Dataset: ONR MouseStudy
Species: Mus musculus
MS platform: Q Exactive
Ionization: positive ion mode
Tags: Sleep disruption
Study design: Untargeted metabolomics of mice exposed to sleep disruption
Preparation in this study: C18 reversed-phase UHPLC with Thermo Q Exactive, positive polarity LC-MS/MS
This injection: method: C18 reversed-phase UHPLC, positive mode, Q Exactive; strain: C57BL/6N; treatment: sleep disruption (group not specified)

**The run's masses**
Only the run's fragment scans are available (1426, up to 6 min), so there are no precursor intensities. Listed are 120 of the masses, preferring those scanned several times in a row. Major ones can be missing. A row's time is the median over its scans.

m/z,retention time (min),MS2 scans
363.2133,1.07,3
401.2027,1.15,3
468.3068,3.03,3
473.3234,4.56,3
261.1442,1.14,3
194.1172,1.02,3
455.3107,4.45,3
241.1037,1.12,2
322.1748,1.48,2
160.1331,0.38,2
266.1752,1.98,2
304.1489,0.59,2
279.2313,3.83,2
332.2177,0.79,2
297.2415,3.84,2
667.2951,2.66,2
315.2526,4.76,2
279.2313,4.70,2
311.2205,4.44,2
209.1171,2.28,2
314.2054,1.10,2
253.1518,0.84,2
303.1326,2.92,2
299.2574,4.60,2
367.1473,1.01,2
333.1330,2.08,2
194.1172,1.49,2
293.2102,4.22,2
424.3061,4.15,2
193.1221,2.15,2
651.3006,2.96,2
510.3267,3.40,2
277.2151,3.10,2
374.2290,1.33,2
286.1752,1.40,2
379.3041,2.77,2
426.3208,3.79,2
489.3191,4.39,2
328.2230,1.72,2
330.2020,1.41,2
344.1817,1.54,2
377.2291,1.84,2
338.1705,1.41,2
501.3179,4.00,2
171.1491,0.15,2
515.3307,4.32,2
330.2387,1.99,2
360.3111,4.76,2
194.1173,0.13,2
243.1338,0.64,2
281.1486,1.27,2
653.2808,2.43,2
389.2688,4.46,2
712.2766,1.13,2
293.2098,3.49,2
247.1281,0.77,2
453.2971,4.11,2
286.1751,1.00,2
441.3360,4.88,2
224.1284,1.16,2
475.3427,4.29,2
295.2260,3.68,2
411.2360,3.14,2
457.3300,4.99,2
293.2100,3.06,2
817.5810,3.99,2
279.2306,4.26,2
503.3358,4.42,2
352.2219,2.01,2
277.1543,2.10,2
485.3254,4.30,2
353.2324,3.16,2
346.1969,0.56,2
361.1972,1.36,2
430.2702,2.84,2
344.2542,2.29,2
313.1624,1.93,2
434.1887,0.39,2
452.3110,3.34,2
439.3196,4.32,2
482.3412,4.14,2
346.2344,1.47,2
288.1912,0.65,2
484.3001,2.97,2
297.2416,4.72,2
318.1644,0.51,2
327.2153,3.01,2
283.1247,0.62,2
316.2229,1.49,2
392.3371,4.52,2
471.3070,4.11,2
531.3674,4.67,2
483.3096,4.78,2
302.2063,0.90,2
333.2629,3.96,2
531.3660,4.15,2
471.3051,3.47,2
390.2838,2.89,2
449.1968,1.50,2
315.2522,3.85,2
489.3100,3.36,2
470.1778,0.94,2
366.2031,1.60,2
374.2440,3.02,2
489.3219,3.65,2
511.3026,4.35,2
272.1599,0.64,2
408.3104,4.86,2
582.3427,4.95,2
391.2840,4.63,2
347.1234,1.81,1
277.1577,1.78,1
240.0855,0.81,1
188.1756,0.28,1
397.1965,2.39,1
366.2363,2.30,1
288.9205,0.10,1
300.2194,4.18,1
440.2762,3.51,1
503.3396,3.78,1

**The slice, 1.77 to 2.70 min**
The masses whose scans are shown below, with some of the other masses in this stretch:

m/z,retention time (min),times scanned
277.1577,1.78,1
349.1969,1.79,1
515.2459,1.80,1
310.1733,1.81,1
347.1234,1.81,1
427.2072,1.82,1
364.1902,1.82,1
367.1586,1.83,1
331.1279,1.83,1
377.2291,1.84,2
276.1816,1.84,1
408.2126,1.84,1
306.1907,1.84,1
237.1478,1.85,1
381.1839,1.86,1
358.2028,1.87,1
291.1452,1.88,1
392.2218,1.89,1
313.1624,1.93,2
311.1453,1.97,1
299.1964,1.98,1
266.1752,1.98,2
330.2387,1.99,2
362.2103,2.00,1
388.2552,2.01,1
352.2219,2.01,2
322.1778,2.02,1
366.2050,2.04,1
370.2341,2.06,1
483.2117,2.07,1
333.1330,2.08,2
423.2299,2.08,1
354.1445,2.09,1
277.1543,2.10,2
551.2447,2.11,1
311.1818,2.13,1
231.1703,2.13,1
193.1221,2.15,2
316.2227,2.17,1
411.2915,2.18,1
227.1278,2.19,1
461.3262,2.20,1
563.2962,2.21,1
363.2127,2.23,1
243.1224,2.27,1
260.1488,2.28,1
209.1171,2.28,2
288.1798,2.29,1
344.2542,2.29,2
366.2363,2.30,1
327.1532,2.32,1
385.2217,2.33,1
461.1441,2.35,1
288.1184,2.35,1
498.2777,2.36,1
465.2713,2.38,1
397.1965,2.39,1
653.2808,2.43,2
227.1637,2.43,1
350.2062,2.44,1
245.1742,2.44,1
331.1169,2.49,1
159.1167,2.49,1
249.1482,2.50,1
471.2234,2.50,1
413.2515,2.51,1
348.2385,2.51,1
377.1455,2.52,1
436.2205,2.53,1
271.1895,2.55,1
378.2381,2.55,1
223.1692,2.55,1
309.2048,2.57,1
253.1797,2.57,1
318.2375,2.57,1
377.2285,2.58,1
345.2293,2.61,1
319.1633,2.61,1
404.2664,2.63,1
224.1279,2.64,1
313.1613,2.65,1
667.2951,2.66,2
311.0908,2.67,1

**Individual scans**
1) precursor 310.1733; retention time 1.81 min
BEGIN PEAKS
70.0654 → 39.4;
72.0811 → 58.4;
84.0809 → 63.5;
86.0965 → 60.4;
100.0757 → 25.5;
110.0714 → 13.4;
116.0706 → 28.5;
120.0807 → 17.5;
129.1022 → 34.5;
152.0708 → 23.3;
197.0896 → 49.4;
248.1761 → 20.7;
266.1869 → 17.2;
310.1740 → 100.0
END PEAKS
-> Likely formula C13H25N3O4 ([M+Na]+, ion C13H25N3NaO4+).
Peaks: m/z 70.0654 C4H8N+; m/z 72.0811 C4H10N+; m/z 84.0809 C5H10N+; m/z 86.0965 C5H12N+; m/z 100.0757 C5H10NO+; m/z 110.0714 C5H8N3+; m/z 116.0706 C5H10NO2+; m/z 120.0807 C8H10N+; m/z 129.1022 C6H13N2O+; m/z 152.0708 C8H10NO2+; m/z 197.0896 C7H14N2NaO3+; m/z 310.1740 precursor

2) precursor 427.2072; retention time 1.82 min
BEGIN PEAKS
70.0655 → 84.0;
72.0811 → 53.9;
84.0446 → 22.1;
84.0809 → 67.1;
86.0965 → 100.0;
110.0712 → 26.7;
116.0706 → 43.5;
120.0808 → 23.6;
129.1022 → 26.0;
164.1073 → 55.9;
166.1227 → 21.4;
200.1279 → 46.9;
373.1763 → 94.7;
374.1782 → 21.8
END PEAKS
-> Neutral losses: 3 H2O to 373.1763. Low-mass fragments fit 164.1073 C10H14NO+, 120.0808 C8H10N+, 116.0706 C5H10NO2+, 86.0965 C5H12N+, 84.0809 C5H10N+, 84.0446 C4H6NO+, 72.0811 C4H10N+, 70.0655 C4H8N+. Possible markers: 120.0808 (phenylalanine immonium), 86.0965 (leucine or isoleucine immonium), 84.0809 (lysine or pipecolate immonium). Ranked ion formulas (unconfirmed): C20H31N2O8+, score 0.30.

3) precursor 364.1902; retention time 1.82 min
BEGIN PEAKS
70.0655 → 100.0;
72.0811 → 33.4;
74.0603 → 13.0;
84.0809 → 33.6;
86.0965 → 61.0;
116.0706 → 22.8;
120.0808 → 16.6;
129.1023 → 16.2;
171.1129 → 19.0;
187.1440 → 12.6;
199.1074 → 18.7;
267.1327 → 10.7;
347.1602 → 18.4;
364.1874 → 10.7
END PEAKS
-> Ranked ion formulas (unconfirmed): C15H30N3O5S+, score 0.56. If right, neutral C15H29N3O5S, [M+H]+. Assuming C15H30N3O5S+: fragments: 267.1327 C13H19N2O4+, 199.1074 C9H15N2O3+, 187.1440 C9H19N2O2+, 171.1129 C8H15N2O2+, 129.1023 C6H13N2O+, 120.0808 C8H10N+, 116.0706 C5H10NO2+, 86.0965 C5H12N+, 84.0809 C5H10N+, 74.0603 C3H8NO+, 72.0811 C4H10N+, 70.0655 C4H8N+.

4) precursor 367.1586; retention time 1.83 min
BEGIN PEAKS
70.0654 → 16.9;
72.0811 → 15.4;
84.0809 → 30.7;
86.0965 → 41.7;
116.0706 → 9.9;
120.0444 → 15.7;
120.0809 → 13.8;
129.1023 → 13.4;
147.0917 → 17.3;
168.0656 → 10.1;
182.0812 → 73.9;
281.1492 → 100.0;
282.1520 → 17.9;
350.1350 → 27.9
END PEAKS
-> Best ion formula, uncertain: C16H23N4O6+. This scan alone may not settle the call.
Peaks: m/z 70.0654 C4H8N+; m/z 72.0811 C4H10N+; m/z 84.0809 C5H10N+; m/z 86.0965 C5H12N+; m/z 116.0706 C5H10NO2+; m/z 120.0444 C7H6NO+; m/z 120.0809 C8H10N+; m/z 129.1023 C6H13N2O+; m/z 147.0917 C9H11N2+; m/z 168.0656 C8H10NO3+; m/z 182.0812 C9H12NO3+; m/z 281.1492 C14H21N2O4+ (loss of C2H2N2O2); m/z 350.1350 C16H20N3O6+ (loss of NH3)

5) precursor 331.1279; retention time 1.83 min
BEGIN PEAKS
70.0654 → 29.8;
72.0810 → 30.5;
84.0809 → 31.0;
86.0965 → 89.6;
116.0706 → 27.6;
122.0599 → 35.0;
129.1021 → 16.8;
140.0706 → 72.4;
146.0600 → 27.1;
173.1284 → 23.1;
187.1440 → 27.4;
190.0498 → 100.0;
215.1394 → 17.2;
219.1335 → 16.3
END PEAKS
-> Low-mass fragments fit 116.0706 C5H10NO2+, 86.0965 C5H12N+, 84.0809 C5H10N+, 72.0810 C4H10N+, 70.0654 C4H8N+. Possible markers: 86.0965 (leucine or isoleucine immonium), 84.0809 (lysine or pipecolate immonium), 70.0654 (proline immonium).

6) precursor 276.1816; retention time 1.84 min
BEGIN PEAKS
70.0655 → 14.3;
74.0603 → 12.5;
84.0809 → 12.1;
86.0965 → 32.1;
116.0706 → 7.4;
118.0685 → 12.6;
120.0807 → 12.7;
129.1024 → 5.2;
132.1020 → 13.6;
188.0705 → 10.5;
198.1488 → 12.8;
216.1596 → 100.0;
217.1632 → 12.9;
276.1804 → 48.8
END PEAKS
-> Likely formula C13H25NO5 ([M+H]+, ion C13H26NO5+).
Peaks: m/z 70.0655 C4H8N+; m/z 74.0603 C3H8NO+; m/z 84.0809 C5H10N+; m/z 86.0965 C5H12N+; m/z 116.0706 C5H10NO2+; m/z 120.0807 C8H10N+; m/z 132.1020 C6H14NO2+; m/z 198.1488 C11H20NO2+ (loss of C2H6O3); m/z 216.1596 C11H22NO3+ (loss of C2H4O2); m/z 276.1804 precursor

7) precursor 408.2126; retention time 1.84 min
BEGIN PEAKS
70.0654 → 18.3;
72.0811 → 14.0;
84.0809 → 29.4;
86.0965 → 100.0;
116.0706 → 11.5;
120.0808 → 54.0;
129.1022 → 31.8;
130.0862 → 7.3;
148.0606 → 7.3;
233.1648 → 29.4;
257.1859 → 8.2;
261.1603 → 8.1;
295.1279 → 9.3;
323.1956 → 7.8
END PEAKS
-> Likely formula C20H29N3O6 ([M+H]+, ion C20H30N3O6+). Likely class: Polypeptides.
Candidates for C20H29N3O6 [M+H]+, with the chance of each: Ile-Phe-Glu, CCC(C)C(N)C(=O)NC(Cc1ccccc1)C(=O)NC(CCC(=O)O)C(=O)O 0.17; Leu-Phe-Glu, CC(C)CC(N)C(=O)NC(Cc1ccccc1)C(=O)NC(CCC(=O)O)C(=O)O 0.12; none of these 0.71
Peaks: m/z 70.0654 C4H8N+; m/z 72.0811 C4H10N+; m/z 84.0809 C5H10N+; m/z 86.0965 C5H12N+; m/z 116.0706 C5H10NO2+; m/z 120.0808 C8H10N+; m/z 129.1022 C6H13N2O+; m/z 130.0862 C6H12NO2+; m/z 148.0606 C5H10NO4+; m/z 233.1648 C14H21N2O+; m/z 257.1859 C13H25N2O3+; m/z 261.1603 C15H21N2O2+; m/z 295.1279 C14H19N2O5+; m/z 323.1956 C17H27N2O4+ (loss of C3H3NO2)

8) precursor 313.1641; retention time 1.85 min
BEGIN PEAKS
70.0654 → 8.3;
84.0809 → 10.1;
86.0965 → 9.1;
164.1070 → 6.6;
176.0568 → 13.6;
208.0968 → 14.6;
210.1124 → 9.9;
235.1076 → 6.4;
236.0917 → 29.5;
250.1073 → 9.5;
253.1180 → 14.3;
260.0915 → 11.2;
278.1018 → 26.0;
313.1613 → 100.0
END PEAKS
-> Low-mass fragments fit 86.0965 C5H12N+, 84.0809 C5H10N+, 70.0654 C4H8N+. Possible markers: 86.0965 (leucine or isoleucine immonium), 84.0809 (lysine or pipecolate immonium), 70.0654 (proline immonium).

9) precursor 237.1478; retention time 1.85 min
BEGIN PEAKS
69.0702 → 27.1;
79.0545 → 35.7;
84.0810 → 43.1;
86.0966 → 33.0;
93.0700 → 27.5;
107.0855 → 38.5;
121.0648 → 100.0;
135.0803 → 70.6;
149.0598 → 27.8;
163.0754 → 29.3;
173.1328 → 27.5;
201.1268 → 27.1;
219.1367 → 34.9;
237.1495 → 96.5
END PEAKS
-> Neutral losses: H2O to 219.1367, 2 H2O to 201.1268, CH2O2 + H2O to 173.1328. Low-mass fragments fit 173.1328 C13H17+, 107.0855 C8H11+, 93.0700 C7H9+, 86.0966 C5H12N+, 84.0810 C5H10N+, 79.0545 C6H7+, 69.0702 C5H9+. Possible markers: 86.0966 (leucine or isoleucine immonium), 84.0810 (lysine or pipecolate immonium).

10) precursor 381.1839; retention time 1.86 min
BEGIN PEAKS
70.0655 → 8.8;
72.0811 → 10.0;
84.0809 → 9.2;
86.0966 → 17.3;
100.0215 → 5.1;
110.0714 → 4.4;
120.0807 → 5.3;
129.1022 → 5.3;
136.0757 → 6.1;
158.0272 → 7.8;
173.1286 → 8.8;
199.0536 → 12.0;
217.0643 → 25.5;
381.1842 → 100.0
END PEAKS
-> Low-mass fragments fit 120.0807 C8H10N+, 86.0966 C5H12N+, 84.0809 C5H10N+, 72.0811 C4H10N+, 70.0655 C4H8N+. Possible markers: 120.0807 (phenylalanine immonium), 86.0966 (leucine or isoleucine immonium), 84.0809 (lysine or pipecolate immonium). Ranked ion formulas (unconfirmed): C19H29N2O4S+, score 0.28.

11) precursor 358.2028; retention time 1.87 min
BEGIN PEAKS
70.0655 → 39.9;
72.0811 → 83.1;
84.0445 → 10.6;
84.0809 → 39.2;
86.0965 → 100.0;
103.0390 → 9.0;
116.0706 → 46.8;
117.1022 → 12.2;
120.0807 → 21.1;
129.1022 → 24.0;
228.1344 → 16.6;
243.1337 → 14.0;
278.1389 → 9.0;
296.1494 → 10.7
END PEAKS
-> Low-mass fragments fit 120.0807 C8H10N+, 117.1022 C5H13N2O+, 116.0706 C5H10NO2+, 103.0390 C4H7O3+, 86.0965 C5H12N+, 84.0809 C5H10N+, 84.0445 C4H6NO+, 72.0811 C4H10N+, 70.0655 C4H8N+. Possible markers: 120.0807 (phenylalanine immonium), 86.0965 (leucine or isoleucine immonium), 84.0809 (lysine or pipecolate immonium).

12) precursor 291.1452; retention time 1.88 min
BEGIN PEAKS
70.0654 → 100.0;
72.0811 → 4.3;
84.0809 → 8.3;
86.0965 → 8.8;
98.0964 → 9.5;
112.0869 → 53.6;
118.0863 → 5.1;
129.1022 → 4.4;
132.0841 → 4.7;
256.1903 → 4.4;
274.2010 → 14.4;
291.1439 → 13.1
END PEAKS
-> Best ion formula, uncertain: C14H19N4O3+. The call may need more than this one scan.
Candidates for C14H18N4O3 [M+H]+, with the chance of each: N=C(N)NCC(O)CC(=O)NC(=O)C=Cc1ccccc1 (in silico) 0.11; none of these 0.89
Peaks: m/z 70.0654 C4H8N+; m/z 72.0811 C4H10N+; m/z 84.0809 C5H10N+; m/z 86.0965 C5H12N+; m/z 98.0964 C6H12N+; m/z 112.0869 C5H10N3+; m/z 118.0863 C5H12NO2+; m/z 129.1022 C6H13N2O+; m/z 291.1439 precursor

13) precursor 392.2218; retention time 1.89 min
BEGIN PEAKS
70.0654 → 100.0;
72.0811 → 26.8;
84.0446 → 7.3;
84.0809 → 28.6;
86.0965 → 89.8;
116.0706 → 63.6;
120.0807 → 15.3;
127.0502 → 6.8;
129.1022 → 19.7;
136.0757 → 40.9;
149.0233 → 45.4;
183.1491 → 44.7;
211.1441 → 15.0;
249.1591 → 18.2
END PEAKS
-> Low-mass fragments fit 120.0807 C8H10N+, 116.0706 C5H10NO2+, 86.0965 C5H12N+, 84.0809 C5H10N+, 84.0446 C4H6NO+, 72.0811 C4H10N+, 70.0654 C4H8N+. Possible markers: 120.0807 (phenylalanine immonium), 86.0965 (leucine or isoleucine immonium), 84.0809 (lysine or pipecolate immonium).

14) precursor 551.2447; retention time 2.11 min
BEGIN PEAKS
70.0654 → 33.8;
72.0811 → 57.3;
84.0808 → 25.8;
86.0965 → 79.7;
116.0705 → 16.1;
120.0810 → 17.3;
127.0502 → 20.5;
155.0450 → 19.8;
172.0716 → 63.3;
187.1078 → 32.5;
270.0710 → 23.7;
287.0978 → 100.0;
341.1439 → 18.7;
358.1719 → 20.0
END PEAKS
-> Low-mass fragments fit 120.0810 C8H10N+, 116.0705 C5H10NO2+, 86.0965 C5H12N+, 84.0808 C5H10N+, 72.0811 C4H10N+, 70.0654 C4H8N+. Possible markers: 120.0810 (phenylalanine immonium), 86.0965 (leucine or isoleucine immonium), 84.0808 (lysine or pipecolate immonium).

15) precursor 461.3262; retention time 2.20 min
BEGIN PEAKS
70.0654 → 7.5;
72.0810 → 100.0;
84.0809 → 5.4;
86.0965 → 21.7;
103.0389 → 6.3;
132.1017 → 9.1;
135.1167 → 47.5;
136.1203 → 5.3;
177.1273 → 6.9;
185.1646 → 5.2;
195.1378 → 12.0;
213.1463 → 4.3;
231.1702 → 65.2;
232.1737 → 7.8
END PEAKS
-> Low-mass fragments fit 135.1167 C10H15+, 103.0389 C4H7O3+, 86.0965 C5H12N+, 84.0809 C5H10N+, 72.0810 C4H10N+, 70.0654 C4H8N+. Possible markers: 86.0965 (leucine or isoleucine immonium).

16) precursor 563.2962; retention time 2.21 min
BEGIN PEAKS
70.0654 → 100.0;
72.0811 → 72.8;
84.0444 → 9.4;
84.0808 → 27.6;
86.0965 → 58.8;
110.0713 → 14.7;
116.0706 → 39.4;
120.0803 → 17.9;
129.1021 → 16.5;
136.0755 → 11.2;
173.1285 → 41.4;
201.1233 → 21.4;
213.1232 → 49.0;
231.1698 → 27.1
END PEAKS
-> Low-mass fragments fit 120.0803 C8H10N+, 116.0706 C5H10NO2+, 86.0965 C5H12N+, 84.0808 C5H10N+, 84.0444 C4H6NO+, 72.0811 C4H10N+, 70.0654 C4H8N+. Possible markers: 120.0803 (phenylalanine immonium), 86.0965 (leucine or isoleucine immonium), 84.0808 (lysine or pipecolate immonium). Ranked ion formulas (unconfirmed): C29H43N2O9+, score 0.12.

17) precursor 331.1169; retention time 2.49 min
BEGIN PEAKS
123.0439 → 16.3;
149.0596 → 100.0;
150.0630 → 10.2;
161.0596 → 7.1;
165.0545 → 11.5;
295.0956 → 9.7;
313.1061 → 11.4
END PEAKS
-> Likely formula C18H18O6 ([M+H]+, ion C18H19O6+).
Candidates for C18H18O6 [M+H]+, with the chance of each: 3,4-bis[(3,4-dihydroxyphenyl)methyl]oxolan-2-one, O=C1OCC(Cc2ccc(O)c(O)c2)C1Cc1ccc(O)c(O)c1 0.13; O=C1OCC(Cc2cc(O)cc(O)c2)C1Cc1cc(O)cc(O)c1 (in silico) 0.06; none of these 0.81
Peaks: m/z 123.0439 C7H7O2+; m/z 149.0596 C9H9O2+; m/z 161.0596 C10H9O2+; m/z 165.0545 C9H9O3+; m/z 295.0956 C18H15O4+ (loss of 2 H2O); m/z 313.1061 C18H17O5+ (loss of H2O)

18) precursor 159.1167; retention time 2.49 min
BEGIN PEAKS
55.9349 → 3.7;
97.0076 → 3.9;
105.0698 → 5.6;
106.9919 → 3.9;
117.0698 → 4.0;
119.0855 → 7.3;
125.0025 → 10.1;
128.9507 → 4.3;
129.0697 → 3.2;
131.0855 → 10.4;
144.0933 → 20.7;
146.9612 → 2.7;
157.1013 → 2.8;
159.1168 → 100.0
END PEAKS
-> Best ion formula, uncertain: C12H15+.
Peaks: m/z 105.0698 C8H9+ (loss of C4H6); m/z 117.0698 C9H9+ (loss of C3H6); m/z 119.0855 C9H11+ (loss of C3H4); m/z 129.0697 C10H9+ (loss of C2H6); m/z 131.0855 C10H11+ (loss of C2H4); m/z 144.0933 C11H12+•; m/z 159.1168 precursor

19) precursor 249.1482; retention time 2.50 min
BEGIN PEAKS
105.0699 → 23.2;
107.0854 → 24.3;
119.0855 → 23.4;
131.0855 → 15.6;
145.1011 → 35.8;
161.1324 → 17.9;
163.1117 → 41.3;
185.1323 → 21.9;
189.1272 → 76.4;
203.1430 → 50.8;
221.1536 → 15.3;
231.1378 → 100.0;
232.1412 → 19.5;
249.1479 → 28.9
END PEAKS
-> Ion formula C15H21O3+; adduct and structure open. Likely class: Prenol lipids.
Peaks: m/z 105.0699 C8H9+; m/z 107.0854 C8H11+; m/z 119.0855 C9H11+; m/z 131.0855 C10H11+; m/z 145.1011 C11H13+; m/z 161.1324 C12H17+ (loss of C3H4O3); m/z 163.1117 C11H15O+ (loss of C4H6O2); m/z 185.1323 C14H17+ (loss of CH2O2 + H2O); m/z 189.1272 C13H17O+ (loss of C2H4O2); m/z 203.1430 C14H19O+ (loss of CH2O2); m/z 221.1536 C14H21O2+ (loss of CO); m/z 231.1378 C15H19O2+ (loss of H2O); m/z 249.1479 precursor

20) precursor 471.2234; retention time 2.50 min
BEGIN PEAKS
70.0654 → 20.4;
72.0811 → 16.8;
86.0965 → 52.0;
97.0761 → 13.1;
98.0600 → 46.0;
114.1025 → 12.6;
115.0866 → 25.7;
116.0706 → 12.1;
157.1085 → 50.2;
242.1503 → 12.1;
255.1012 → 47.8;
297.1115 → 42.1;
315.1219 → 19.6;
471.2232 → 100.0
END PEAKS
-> Low-mass fragments fit 116.0706 C5H10NO2+, 115.0866 C5H11N2O+, 97.0761 C5H9N2+, 86.0965 C5H12N+, 72.0811 C4H10N+, 70.0654 C4H8N+. Possible markers: 86.0965 (leucine or isoleucine immonium), 70.0654 (proline immonium). Ranked ion formulas (unconfirmed): C24H31N4O6+, score 0.49.

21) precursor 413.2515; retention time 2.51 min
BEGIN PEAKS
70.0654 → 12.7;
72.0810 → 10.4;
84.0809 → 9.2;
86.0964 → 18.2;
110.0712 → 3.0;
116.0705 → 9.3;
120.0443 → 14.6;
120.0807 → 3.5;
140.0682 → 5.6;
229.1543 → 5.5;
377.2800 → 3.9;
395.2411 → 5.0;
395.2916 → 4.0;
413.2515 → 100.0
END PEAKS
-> Best ion formula, uncertain: C23H33N4O3+. This scan alone may not settle the call.
Peaks: m/z 70.0654 C4H8N+; m/z 72.0810 C4H10N+; m/z 84.0809 C5H10N+; m/z 86.0964 C5H12N+; m/z 110.0712 C5H8N3+; m/z 116.0705 C5H10NO2+; m/z 120.0443 C7H6NO+; m/z 120.0807 C8H10N+; m/z 140.0682 C5H8N4O+•; m/z 229.1543 C11H21N2O3+; m/z 413.2515 precursor

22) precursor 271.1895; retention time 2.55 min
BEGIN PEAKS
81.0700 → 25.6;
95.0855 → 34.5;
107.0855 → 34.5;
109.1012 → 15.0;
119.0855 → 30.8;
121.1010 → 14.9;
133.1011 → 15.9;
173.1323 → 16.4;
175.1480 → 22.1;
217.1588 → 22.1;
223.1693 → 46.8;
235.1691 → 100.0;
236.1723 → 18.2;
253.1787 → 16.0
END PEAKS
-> Likely formula C15H26O4 ([M+H]+, ion C15H27O4+).
Candidates for C15H26O4 [M+H]+, with the chance of each: CC1CCC2C(C)(C)CC(C)(CO)C2(O)C1C(=O)O 0.05; CC1(CO)C(O)CCC2(C)C1CCCC21OCCO1 0.05; none of these 0.90
Peaks: m/z 81.0700 C6H9+; m/z 95.0855 C7H11+; m/z 107.0855 C8H11+; m/z 109.1012 C8H13+; m/z 119.0855 C9H11+; m/z 173.1323 C13H17+; m/z 175.1480 C13H19+; m/z 217.1588 C15H21O+ (loss of 3 H2O); m/z 223.1693 C14H23O2+ (loss of CH4O2); m/z 235.1691 C15H23O2+ (loss of 2 H2O); m/z 253.1787 C15H25O3+ (loss of H2O)

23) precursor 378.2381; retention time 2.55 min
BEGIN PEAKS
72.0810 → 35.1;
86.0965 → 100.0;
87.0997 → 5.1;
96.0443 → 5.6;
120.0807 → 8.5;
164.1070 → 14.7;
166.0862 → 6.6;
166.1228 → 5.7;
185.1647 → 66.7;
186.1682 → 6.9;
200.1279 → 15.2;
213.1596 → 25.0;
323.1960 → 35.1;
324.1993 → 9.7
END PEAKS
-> Likely formula C20H31N3O4 ([M+H]+, ion C20H32N3O4+).
Candidates for C20H31N3O4 [M+H]+, with the chance of each: Ile-Val-Phe, CCC(C)C(N)C(=O)NC(C(=O)NC(Cc1ccccc1)C(=O)O)C(C)C 0.44; Leu-Val-Phe, CC(C)CC(N)C(=O)NC(C(=O)NC(Cc1ccccc1)C(=O)O)C(C)C 0.04; Val-Ile-Phe, CCC(C)C(NC(=O)C(N)C(C)C)C(=O)NC(Cc1ccccc1)C(=O)O 0.03; none of these 0.49
Peaks: m/z 72.0810 C4H10N+; m/z 86.0965 C5H12N+; m/z 96.0443 C5H6NO+; m/z 120.0807 C8H10N+; m/z 164.1070 C10H14NO+; m/z 166.0862 C9H12NO2+; m/z 166.1228 C10H16NO+; m/z 185.1647 C10H21N2O+; m/z 200.1279 C10H18NO3+; m/z 213.1596 C11H21N2O2+; m/z 323.1960 C17H27N2O4+ (loss of C3H5N)

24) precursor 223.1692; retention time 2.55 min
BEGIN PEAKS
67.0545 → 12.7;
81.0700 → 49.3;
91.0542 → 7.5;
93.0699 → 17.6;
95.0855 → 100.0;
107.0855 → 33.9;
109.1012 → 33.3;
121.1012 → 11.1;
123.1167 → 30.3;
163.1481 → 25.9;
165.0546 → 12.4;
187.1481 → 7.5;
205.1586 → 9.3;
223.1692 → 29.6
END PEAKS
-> Ion formula C14H23O2+; adduct and structure open.
Candidates for C14H22O2 [M+H]+, with the chance of each: 14-methyl-1-oxacyclotetradeca-3,5-dien-2-one, CC1CCCCCCCC=CC=CC(=O)O1 0.05; 13-ethyl-1-oxacyclotrideca-6,9-dien-2-one, CCC1CCC=CCC=CCCCC(=O)O1 0.04; none of these 0.91
Peaks: m/z 67.0545 C5H7+; m/z 81.0700 C6H9+; m/z 91.0542 C7H7+; m/z 93.0699 C7H9+; m/z 95.0855 C7H11+; m/z 107.0855 C8H11+; m/z 109.1012 C8H13+; m/z 123.1167 C9H15+; m/z 163.1481 C12H19+ (loss of C2H4O2); m/z 187.1481 C14H19+ (loss of 2 H2O); m/z 205.1586 C14H21O+ (loss of H2O); m/z 223.1692 precursor

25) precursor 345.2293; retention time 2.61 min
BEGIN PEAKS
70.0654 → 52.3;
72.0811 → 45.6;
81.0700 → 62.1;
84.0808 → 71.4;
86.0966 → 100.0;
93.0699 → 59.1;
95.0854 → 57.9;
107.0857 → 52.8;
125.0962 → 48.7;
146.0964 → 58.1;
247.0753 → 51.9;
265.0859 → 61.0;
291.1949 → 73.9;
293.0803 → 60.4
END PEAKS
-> Low-mass fragments fit 146.0964 C10H12N+, 107.0857 C8H11+, 95.0854 C7H11+, 93.0699 C7H9+, 86.0966 C5H12N+, 84.0808 C5H10N+, 81.0700 C6H9+, 72.0811 C4H10N+, 70.0654 C4H8N+. Possible markers: 86.0966 (leucine or isoleucine immonium), 84.0808 (lysine or pipecolate immonium), 70.0654 (proline immonium).

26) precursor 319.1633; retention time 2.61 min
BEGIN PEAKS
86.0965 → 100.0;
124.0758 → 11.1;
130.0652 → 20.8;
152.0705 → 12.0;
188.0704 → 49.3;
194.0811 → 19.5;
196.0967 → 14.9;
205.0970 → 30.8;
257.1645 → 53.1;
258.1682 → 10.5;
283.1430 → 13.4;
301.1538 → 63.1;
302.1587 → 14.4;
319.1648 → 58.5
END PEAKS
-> Likely formula C17H22N2O4 ([M+H]+, ion C17H23N2O4+).
Peaks: m/z 86.0965 C5H12N+; m/z 124.0758 C7H10NO+; m/z 130.0652 C9H8N+; m/z 152.0705 C8H10NO2+; m/z 188.0704 C11H10NO2+; m/z 194.0811 C10H12NO3+; m/z 196.0967 C10H14NO3+; m/z 205.0970 C11H13N2O2+; m/z 257.1645 C16H21N2O+ (loss of CH2O3); m/z 283.1430 C17H19N2O2+ (loss of 2 H2O); m/z 301.1538 C17H21N2O3+ (loss of H2O); m/z 319.1648 precursor

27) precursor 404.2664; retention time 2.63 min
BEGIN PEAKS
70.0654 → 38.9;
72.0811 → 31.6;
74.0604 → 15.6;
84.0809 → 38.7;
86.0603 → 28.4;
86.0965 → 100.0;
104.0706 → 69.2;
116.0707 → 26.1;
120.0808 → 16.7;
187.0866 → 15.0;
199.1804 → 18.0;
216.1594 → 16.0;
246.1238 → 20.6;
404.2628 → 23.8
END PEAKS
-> Best ion formula, uncertain: C20H38NO7+. This scan alone may not settle the call.
Peaks: m/z 216.1594 C11H22NO3+; m/z 404.2628 precursor

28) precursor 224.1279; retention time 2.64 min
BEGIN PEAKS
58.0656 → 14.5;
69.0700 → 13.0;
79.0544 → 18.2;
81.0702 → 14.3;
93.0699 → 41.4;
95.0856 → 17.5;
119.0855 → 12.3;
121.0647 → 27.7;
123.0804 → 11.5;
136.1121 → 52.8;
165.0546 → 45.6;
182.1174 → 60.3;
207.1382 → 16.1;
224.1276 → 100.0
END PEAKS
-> Ion formula C12H18NO3+; adduct and structure open.
Peaks: m/z 58.0656 C3H8N+; m/z 69.0700 C5H9+; m/z 79.0544 C6H7+; m/z 81.0702 C6H9+; m/z 93.0699 C7H9+; m/z 95.0856 C7H11+; m/z 119.0855 C9H11+; m/z 121.0647 C8H9O+; m/z 123.0804 C8H11O+; m/z 136.1121 C9H14N+ (loss of C3H4O3); m/z 165.0546 C9H9O3+ (loss of C3H9N); m/z 182.1174 C10H16NO2+ (loss of C2H2O); m/z 224.1276 precursor

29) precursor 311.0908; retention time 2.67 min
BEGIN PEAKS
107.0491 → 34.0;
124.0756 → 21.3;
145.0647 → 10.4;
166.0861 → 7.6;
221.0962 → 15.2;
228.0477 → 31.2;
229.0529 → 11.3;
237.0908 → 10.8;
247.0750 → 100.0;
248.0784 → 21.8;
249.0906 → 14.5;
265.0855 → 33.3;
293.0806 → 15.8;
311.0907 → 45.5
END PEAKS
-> Ion formula C18H15O5+; adduct and structure open.
Peaks: m/z 107.0491 C7H7O+; m/z 145.0647 C10H9O+; m/z 221.0962 C16H13O+ (loss of C2H2O4); m/z 237.0908 C16H13O2+ (loss of C2H2O3); m/z 247.0750 C17H11O2+ (loss of CH2O2 + H2O); m/z 249.0906 C17H13O2+ (loss of CH2O3); m/z 265.0855 C17H13O3+ (loss of CH2O2); m/z 293.0806 C18H13O4+ (loss of H2O); m/z 311.0907 precursor

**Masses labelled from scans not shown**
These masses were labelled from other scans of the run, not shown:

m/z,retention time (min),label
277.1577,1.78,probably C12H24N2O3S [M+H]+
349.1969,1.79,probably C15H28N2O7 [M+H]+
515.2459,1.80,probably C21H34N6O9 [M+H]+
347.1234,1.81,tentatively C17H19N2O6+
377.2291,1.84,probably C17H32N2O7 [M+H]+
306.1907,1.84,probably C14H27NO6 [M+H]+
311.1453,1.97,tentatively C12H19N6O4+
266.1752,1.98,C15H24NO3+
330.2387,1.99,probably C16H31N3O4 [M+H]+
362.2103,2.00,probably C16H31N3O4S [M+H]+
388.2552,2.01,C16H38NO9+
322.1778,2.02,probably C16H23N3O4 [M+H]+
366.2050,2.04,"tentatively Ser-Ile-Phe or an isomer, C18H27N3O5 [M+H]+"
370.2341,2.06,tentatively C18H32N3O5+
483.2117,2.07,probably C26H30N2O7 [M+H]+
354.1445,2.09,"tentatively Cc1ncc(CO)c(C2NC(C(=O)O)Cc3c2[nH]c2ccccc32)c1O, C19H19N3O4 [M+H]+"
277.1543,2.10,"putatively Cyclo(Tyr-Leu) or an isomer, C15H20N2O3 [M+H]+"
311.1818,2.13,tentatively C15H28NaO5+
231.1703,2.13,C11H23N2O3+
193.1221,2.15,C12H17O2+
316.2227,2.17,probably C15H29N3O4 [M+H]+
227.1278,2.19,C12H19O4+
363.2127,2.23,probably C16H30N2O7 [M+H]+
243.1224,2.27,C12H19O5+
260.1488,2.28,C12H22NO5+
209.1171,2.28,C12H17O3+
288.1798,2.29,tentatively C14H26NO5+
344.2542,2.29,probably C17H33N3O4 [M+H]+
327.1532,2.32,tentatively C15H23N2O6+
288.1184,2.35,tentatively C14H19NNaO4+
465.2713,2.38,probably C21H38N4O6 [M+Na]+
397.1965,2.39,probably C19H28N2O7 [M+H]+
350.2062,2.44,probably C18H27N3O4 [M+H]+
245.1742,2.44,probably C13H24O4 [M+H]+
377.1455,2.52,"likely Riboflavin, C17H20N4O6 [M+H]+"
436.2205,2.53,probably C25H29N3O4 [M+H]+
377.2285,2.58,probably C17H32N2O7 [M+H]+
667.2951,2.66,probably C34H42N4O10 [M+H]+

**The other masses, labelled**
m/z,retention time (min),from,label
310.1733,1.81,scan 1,probably C13H25N3O4 [M+Na]+
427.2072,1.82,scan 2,unassigned
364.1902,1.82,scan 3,unassigned
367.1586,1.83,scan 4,tentatively C16H23N4O6+
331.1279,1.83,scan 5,unassigned
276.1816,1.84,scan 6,probably C13H25NO5 [M+H]+
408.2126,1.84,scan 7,probably C20H29N3O6 [M+H]+
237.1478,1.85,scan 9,unassigned
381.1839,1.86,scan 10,unassigned
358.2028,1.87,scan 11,unassigned
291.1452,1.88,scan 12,tentatively C14H19N4O3+
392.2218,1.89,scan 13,unassigned
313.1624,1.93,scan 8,unassigned
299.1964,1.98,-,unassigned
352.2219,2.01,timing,probably [M+Na]+ of the molecule that gives 330.2387 (C16H31N3O4)
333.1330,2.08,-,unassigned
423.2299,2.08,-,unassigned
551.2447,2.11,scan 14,unassigned
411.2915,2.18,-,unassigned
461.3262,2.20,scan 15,unassigned
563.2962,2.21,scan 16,unassigned
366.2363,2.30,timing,probably [M+Na]+ of the molecule that gives 344.2542 (C17H33N3O4)
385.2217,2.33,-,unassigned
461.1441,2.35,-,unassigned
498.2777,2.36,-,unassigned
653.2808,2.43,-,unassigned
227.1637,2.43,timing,probably [M+H-H2O]+ of the molecule that gives 245.1742 (C13H24O4)
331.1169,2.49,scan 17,probably C18H18O6 [M+H]+
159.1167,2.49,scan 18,tentatively C12H15+
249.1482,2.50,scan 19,C15H21O3+
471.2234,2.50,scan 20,unassigned
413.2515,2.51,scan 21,tentatively C23H33N4O3+
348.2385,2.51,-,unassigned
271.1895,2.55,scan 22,probably C15H26O4 [M+H]+
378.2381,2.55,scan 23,probably C20H31N3O4 [M+H]+
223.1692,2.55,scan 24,C14H23O2+
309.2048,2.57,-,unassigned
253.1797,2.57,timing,probably [M+H-H2O]+ of the molecule that gives 271.1895 (C15H26O4)
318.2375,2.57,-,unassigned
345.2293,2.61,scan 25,unassigned
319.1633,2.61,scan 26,probably C17H22N2O4 [M+H]+
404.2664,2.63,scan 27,tentatively C20H38NO7+
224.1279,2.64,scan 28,C12H18NO3+
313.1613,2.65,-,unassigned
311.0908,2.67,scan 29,C18H15O5+

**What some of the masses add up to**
- At 1.99 min, 2 masses probably come from one molecule, C16H31N3O4: 330.2387 [M+H]+ and 352.2219 [M+Na]+.
- At 2.29 min, 2 masses probably come from one molecule, C17H33N3O4: 344.2542 [M+H]+ and 366.2363 [M+Na]+.
- At 2.44 min, 2 masses probably come from one molecule, C13H24O4: 245.1742 [M+H]+ and 227.1637 [M+H-H2O]+.
- At 2.55 min, 2 masses probably come from one molecule, C15H26O4: 271.1895 [M+H]+ and 253.1797 [M+H-H2O]+.